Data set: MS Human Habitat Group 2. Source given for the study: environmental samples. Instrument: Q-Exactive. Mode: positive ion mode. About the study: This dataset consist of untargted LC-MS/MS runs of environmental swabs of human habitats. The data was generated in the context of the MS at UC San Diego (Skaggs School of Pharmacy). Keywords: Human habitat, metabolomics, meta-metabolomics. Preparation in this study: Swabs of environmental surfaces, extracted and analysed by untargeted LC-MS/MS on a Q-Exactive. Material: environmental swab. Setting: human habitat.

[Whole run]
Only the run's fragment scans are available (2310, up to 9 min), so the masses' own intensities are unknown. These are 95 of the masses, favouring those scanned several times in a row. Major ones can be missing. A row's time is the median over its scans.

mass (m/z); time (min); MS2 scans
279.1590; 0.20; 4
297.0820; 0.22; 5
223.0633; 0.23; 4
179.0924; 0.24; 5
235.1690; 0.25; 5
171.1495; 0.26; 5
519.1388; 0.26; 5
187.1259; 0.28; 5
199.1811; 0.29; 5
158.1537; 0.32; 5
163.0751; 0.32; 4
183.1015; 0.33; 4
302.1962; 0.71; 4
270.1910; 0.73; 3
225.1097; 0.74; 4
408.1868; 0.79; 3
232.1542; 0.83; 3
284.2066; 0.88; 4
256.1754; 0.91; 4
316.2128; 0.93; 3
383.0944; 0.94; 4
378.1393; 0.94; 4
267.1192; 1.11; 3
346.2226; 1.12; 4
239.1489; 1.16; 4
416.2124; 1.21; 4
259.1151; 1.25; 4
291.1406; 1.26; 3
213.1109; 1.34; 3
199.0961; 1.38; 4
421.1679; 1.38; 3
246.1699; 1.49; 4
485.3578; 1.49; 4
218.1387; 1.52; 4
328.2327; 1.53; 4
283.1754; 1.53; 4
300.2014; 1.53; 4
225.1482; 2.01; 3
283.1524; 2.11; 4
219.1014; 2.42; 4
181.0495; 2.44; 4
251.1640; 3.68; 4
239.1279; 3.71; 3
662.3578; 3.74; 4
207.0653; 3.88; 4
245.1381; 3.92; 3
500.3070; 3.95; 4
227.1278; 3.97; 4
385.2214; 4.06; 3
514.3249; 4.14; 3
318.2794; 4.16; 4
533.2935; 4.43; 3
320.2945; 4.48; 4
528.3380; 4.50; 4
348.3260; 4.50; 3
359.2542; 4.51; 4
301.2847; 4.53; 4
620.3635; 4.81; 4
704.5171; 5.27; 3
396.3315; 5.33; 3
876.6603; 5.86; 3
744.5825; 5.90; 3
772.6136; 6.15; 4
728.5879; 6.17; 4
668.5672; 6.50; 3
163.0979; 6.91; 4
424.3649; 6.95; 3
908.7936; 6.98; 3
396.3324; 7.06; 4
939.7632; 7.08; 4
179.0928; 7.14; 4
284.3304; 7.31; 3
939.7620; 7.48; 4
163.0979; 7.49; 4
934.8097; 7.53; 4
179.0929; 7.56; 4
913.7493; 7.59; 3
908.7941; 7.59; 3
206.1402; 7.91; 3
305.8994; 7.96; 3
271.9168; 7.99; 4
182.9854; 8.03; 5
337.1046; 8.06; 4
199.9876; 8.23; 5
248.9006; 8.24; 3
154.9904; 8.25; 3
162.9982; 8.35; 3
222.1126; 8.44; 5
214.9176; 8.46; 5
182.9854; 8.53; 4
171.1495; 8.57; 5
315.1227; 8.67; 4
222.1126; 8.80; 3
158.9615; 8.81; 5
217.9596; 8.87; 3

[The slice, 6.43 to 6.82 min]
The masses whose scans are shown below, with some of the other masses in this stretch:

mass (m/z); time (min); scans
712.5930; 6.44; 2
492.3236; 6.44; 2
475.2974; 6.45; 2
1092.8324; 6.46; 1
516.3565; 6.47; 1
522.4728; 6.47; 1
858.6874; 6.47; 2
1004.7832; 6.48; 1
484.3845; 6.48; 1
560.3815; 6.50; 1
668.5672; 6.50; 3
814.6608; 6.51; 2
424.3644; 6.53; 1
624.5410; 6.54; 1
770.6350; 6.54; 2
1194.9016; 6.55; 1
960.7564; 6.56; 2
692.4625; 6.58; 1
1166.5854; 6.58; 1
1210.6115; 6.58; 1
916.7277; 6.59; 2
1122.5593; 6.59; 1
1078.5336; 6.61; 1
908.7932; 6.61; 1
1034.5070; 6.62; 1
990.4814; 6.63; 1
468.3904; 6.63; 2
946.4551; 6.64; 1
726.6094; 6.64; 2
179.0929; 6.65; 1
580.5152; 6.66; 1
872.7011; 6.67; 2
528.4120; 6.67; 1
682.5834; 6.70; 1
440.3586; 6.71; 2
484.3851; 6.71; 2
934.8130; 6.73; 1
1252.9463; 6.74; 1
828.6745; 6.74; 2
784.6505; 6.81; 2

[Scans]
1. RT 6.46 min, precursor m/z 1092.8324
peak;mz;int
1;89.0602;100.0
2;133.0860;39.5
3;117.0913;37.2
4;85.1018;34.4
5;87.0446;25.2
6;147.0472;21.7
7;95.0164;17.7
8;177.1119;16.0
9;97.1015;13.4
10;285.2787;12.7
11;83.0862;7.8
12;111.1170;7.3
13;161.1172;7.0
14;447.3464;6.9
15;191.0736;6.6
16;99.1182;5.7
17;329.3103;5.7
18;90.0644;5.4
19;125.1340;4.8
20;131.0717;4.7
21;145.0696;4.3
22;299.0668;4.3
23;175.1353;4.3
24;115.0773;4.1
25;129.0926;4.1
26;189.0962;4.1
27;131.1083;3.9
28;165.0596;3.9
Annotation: Fragments with one fitting formula: 117.0913 C6H13O2+, 97.1015 C7H13+, 89.0602 C4H9O2+, 87.0446 C4H7O2+, 85.1018 C6H13+. No confident formula. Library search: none.

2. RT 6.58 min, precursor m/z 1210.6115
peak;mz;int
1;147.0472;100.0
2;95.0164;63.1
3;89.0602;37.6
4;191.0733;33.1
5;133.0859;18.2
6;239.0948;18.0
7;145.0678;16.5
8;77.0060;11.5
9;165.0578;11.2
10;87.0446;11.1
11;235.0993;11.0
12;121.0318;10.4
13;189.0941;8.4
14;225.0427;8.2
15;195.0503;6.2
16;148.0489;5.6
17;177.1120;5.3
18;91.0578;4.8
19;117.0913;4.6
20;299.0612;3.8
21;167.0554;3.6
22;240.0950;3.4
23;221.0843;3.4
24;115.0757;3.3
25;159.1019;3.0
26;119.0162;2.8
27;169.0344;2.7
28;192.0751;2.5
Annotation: Fragments with one fitting formula: 89.0602 C4H9O2+, 87.0446 C4H7O2+. No confident formula. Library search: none.

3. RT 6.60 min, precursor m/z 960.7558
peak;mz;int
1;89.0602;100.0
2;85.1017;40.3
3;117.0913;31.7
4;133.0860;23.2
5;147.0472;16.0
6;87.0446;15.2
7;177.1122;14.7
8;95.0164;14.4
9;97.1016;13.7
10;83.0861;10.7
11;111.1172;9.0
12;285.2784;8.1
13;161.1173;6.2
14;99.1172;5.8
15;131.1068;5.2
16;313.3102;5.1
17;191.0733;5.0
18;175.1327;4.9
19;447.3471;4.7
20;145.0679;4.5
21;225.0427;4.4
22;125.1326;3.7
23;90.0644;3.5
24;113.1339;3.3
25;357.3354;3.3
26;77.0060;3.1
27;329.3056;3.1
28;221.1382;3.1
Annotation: Best ion formula, uncertain: C50H106NO15+. Confidence 0.56.

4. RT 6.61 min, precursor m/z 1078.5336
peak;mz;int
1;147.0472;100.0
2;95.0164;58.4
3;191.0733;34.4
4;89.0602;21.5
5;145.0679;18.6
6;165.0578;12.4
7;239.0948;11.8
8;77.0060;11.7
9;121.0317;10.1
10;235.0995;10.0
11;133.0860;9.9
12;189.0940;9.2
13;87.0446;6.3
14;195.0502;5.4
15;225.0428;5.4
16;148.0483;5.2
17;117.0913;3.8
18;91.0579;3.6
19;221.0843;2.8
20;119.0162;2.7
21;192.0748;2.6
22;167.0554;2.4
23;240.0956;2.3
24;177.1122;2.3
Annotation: Fragments with one fitting formula: 89.0602 C4H9O2+, 87.0446 C4H7O2+. No confident formula. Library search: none.

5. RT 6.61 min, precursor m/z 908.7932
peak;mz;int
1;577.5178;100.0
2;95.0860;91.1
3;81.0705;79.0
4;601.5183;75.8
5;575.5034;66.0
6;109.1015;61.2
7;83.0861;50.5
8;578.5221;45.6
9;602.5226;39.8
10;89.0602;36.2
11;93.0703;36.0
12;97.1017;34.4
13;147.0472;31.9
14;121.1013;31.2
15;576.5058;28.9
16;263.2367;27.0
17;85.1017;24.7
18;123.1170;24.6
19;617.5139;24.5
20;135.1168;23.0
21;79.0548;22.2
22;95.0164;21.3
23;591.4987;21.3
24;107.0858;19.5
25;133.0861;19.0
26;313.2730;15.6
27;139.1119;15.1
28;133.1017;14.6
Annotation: Best ion formula, uncertain: C55H106NO8+.

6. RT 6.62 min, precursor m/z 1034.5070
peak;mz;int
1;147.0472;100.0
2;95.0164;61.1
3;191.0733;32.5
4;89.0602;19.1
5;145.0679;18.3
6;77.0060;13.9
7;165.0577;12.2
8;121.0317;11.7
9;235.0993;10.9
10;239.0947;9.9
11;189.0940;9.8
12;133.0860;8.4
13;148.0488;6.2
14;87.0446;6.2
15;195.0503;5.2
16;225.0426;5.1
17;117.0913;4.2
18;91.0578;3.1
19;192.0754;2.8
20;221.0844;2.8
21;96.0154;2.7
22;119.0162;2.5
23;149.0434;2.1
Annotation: Fragments with one fitting formula: 89.0602 C4H9O2+, 87.0446 C4H7O2+. No confident formula. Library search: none.

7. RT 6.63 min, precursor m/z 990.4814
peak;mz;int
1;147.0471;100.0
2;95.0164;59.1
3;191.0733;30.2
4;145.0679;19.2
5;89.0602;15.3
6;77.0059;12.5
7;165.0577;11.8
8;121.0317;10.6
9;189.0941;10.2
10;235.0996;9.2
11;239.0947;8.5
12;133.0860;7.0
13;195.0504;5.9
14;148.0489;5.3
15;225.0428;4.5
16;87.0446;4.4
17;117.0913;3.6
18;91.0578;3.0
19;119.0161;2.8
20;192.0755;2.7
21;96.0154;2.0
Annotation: Fragments with one fitting formula: 89.0602 C4H9O2+. No confident formula. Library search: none.

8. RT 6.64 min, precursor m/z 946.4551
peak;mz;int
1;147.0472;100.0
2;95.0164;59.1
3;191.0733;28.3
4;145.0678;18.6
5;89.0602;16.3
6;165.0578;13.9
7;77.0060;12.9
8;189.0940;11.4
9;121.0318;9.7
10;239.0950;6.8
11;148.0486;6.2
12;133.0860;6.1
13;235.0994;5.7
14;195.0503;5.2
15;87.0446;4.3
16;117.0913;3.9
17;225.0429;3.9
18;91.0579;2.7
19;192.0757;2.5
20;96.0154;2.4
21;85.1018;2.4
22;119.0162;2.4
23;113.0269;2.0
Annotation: Fragments with one fitting formula: 89.0602 C4H9O2+. No confident formula. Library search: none.

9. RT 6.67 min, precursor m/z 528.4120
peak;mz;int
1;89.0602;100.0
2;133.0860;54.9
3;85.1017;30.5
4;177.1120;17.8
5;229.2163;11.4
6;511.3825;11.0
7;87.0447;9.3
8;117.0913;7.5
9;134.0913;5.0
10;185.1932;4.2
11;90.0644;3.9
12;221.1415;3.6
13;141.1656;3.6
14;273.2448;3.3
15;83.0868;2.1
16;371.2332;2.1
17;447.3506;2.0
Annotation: [M+NH4]+ of C26H54O9; a weak lead is CCCCCCCCCCOCCOCCOCCOCCOCCOCCOCCOCCO or something close to it. Confidence 0.53. Likely class: Organooxygen compounds.
Possible structures for C26H54O9 [M+NH4]+ (probability):
CCCCCCCCCCOCCOCCOCCOCCOCCOCCOCCOCCO: 40%
none of these: 60%

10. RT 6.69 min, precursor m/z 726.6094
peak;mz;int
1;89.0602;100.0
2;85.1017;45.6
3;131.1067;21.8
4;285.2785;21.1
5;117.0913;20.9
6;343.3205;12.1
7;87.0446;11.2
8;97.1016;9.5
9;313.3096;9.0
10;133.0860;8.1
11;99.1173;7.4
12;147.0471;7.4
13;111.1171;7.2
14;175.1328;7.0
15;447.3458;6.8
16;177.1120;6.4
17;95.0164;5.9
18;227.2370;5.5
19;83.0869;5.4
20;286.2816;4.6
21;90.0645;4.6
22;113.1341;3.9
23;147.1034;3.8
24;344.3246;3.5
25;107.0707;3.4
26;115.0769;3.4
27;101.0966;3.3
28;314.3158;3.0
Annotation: Fragments with one fitting formula: 131.1067 C7H15O2+, 117.0913 C6H13O2+, 89.0602 C4H9O2+, 87.0446 C4H7O2+, 85.1017 C6H13+. No confident formula. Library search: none.

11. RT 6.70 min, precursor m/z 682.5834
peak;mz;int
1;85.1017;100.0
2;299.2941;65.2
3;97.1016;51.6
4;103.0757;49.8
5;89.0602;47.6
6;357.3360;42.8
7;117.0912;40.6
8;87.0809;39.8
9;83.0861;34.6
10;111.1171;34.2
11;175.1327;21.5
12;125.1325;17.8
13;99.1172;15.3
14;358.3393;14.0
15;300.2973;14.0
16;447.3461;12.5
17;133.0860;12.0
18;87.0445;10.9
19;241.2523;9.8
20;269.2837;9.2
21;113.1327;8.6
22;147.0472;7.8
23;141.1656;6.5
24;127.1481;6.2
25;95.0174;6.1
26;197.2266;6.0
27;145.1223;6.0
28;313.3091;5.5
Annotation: Peaks explained: 299.2941 C19H39O2+, 103.0757 C5H11O2+, 97.1016 C7H13+, 85.1017 C6H13+. Best ion formula, uncertain: C37H80NO9+. Confidence 0.56.

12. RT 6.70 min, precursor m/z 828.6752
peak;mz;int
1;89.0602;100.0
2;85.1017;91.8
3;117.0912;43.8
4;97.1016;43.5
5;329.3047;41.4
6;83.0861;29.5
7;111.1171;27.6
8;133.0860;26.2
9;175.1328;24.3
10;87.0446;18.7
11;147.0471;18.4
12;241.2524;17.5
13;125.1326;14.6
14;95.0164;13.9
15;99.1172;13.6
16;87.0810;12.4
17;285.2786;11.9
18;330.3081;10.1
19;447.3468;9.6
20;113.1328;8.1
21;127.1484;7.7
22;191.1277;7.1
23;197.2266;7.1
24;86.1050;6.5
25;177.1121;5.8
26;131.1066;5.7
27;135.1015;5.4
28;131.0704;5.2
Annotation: C44H94NO12+; most likely C44H90O12 as [M+NH4]+. No structure assigned. Confidence 0.71.

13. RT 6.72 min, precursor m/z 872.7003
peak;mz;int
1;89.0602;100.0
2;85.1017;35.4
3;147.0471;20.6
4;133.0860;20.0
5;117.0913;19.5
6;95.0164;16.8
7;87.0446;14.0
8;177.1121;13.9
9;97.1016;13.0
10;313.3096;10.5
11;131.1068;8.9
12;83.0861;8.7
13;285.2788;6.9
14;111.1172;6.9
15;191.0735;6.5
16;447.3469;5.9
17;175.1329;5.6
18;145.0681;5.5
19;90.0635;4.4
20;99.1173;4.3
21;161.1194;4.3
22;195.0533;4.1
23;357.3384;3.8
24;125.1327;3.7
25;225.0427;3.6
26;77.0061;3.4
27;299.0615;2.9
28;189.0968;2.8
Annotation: C46H98NO13+; most likely C46H94O13 as [M+NH4]+. No structure assigned. Confidence 0.75. Likely class: Organooxygen compounds.
Possible structures for C46H94O13 [M+NH4]+ (probability):
CCCCCCCCCCCCCCCCOCCOCCOCCOCCOCCOCCOCCOCCOCCOCCOCCOCCOCCCCCC: 8%
CCCCCCCCCCCCCCCCOCC(C)OCC(C)OCC(C)OCC(C)OCC(C)OCC(C)OCCOCCOCCOCCOCCOCCO (in silico): 4%
none of these: 88%

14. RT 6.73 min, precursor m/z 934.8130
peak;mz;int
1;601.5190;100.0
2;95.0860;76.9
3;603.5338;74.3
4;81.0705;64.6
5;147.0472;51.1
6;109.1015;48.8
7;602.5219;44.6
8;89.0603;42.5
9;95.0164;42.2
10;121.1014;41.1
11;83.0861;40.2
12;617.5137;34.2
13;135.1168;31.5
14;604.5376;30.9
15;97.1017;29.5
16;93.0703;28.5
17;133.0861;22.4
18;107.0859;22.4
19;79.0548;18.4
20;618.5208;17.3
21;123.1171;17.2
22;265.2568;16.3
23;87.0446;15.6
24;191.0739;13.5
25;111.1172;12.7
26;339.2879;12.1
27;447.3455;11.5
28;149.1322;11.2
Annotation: Fragments with one fitting formula: 121.1014 C9H13+, 109.1015 C8H13+, 95.0860 C7H11+, 89.0603 C4H9O2+, 81.0705 C6H9+. No confident formula. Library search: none.

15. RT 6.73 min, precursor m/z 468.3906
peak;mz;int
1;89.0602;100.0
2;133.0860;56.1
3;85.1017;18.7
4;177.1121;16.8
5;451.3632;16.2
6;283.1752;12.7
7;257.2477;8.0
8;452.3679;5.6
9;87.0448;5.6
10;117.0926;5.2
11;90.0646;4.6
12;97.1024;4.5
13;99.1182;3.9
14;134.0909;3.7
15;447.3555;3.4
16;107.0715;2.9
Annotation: C24H54NO7+; most likely C24H50O7 as [M+NH4]+. No structure assigned. Confidence 0.81. Likely class: Organooxygen compounds.
Possible structures for C24H50O7 [M+NH4]+ (probability):
Hexaethylene glycol monododecyl ether, CCCCCCCCCCCCOCCOCCOCCOCCOCCOCCO: 20%
CCCCCCCCCCC(C)OCCOCCOCCOCCOCCOCCO (in silico): 5%
none of these: 75%

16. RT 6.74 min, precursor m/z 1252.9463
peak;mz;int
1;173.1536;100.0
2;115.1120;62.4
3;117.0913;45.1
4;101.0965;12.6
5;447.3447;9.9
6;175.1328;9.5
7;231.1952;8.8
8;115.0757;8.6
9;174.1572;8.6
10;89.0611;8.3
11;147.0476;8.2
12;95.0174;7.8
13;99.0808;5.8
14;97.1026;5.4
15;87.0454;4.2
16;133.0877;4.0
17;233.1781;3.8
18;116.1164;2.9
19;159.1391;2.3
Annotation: Fragments with one fitting formula: 117.0913 C6H13O2+, 115.1120 C7H15O+, 115.0757 C6H11O2+, 101.0965 C6H13O+, 99.0808 C6H11O+. No confident formula. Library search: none.

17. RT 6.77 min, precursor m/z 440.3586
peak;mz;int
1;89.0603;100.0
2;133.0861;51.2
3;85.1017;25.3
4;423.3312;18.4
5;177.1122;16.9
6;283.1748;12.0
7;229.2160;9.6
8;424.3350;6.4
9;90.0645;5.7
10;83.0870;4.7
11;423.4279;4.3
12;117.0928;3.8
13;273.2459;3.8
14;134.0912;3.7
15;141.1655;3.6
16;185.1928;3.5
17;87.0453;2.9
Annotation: Assigned product ions: 423.3312 C22H47O7+, 89.0603 C4H9O2+, 85.1017 C6H13+. [M+NH4]+ of C22H46O7; a weak lead is CCCCCCCCCCOCCOCCOCCOCCOCCOCCO or something close to it. Confidence 0.51. Likely class: Organooxygen compounds.
Possible structures for C22H46O7 [M+NH4]+ (probability):
CCCCCCCCCCOCCOCCOCCOCCOCCOCCO: 33%
CC(C)CCCCCCCOCCOCCOCCOCCOCCOCCO: 6%
none of these: 61%

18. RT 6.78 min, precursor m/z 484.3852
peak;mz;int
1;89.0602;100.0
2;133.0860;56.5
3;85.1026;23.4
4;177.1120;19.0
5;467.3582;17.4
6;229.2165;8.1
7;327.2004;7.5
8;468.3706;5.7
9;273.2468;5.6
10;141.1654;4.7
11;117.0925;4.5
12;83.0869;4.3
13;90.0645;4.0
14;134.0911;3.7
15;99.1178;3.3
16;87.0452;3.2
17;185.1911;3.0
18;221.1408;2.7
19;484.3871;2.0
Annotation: Losses from the precursor: NH3 to 467.3582. [M+NH4]+ of C24H50O8; a weak lead is CCCCCCCCCCOCCOCCOCCOCCOCCOCCOCCO or something close to it. Confidence 0.53. Likely class: Organooxygen compounds.
Possible structures for C24H50O8 [M+NH4]+ (probability):
CCCCCCCCCCOCCOCCOCCOCCOCCOCCOCCO: 39%
none of these: 61%

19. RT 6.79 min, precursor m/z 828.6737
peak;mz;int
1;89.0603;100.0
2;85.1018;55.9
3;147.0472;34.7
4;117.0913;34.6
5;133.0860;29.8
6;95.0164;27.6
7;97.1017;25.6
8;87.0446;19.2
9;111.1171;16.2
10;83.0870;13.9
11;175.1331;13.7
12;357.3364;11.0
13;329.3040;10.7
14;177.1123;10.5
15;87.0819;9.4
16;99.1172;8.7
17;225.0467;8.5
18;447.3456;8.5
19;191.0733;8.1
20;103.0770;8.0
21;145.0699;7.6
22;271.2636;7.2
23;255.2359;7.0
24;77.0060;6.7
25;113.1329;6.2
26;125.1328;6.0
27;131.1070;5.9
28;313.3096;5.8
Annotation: Best ion formula, uncertain: C44H94NO12+. This scan alone may not settle the call. Confidence 0.65.

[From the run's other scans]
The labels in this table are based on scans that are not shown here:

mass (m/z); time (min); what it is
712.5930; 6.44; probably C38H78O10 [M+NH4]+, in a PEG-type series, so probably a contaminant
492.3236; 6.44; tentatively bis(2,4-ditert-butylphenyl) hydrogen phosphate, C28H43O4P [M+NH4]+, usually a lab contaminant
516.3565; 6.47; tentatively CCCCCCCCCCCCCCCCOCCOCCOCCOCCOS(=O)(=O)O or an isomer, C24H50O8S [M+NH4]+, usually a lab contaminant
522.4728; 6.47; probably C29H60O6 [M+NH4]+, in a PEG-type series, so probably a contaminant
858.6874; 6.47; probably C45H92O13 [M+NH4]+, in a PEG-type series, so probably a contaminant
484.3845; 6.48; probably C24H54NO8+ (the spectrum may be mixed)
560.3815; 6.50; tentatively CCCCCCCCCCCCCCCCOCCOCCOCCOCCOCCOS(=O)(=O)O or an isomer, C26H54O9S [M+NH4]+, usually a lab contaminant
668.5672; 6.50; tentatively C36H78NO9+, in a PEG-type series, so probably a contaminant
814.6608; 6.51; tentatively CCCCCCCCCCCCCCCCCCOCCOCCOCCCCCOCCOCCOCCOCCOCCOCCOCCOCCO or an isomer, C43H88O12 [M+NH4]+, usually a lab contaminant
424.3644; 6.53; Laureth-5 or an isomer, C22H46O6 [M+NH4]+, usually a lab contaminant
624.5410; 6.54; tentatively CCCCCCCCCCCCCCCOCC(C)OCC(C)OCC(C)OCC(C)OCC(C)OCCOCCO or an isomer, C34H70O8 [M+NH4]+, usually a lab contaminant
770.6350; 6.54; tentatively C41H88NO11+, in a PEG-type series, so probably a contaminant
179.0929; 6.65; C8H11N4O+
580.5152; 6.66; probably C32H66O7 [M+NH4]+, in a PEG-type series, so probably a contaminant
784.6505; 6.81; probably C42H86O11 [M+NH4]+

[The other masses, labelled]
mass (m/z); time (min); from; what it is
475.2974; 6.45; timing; probably [M+H]+ of the molecule that gives 492.3236 (C28H43O4P), usually a lab contaminant
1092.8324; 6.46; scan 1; no label
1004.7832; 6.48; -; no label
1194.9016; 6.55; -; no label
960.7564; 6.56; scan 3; tentatively C50H106NO15+
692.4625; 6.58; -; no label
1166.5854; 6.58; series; probably an ethoxylated polymer, one of a series 44.026 Da apart in neutral mass
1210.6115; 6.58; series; probably an ethoxylated polymer, one of a series 44.026 Da apart in neutral mass
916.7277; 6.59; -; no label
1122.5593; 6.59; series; probably an ethoxylated polymer, one of a series 44.026 Da apart in neutral mass
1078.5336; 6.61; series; probably an ethoxylated polymer, one of a series 44.026 Da apart in neutral mass
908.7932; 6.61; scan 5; tentatively C55H106NO8+
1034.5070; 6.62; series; probably an ethoxylated polymer, one of a series 44.026 Da apart in neutral mass
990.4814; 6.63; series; probably an ethoxylated polymer, one of a series 44.026 Da apart in neutral mass
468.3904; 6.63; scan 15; probably C24H50O7 [M+NH4]+
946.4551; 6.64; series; probably an ethoxylated polymer, one of a series 44.026 Da apart in neutral mass
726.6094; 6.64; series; probably an ethoxylated polymer, one of a series 44.026 Da apart in neutral mass
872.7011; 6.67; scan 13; probably C46H94O13 [M+NH4]+
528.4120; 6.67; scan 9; tentatively CCCCCCCCCCOCCOCCOCCOCCOCCOCCOCCOCCO or an isomer, C26H54O9 [M+NH4]+, usually a lab contaminant
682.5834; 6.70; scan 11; tentatively C37H80NO9+, in a PEG-type series, so probably a contaminant
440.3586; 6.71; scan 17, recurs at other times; tentatively CCCCCCCCCCOCCOCCOCCOCCOCCOCCO or an isomer, C22H46O7 [M+NH4]+, usually a lab contaminant (perhaps background, or a peak's tail)
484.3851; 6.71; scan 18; tentatively CCCCCCCCCCOCCOCCOCCOCCOCCOCCOCCO or an isomer, C24H50O8 [M+NH4]+, usually a lab contaminant
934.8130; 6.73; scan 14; no label
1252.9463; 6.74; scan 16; no label
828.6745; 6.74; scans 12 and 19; probably C44H90O12 [M+NH4]+

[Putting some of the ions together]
- At 6.44 min, 2 masses probably come from one molecule, tentatively bis(2,4-ditert-butylphenyl) hydrogen phosphate (C28H43O4P), usually a lab contaminant: 492.3236 [M+NH4]+ and 475.2974 [M+H]+.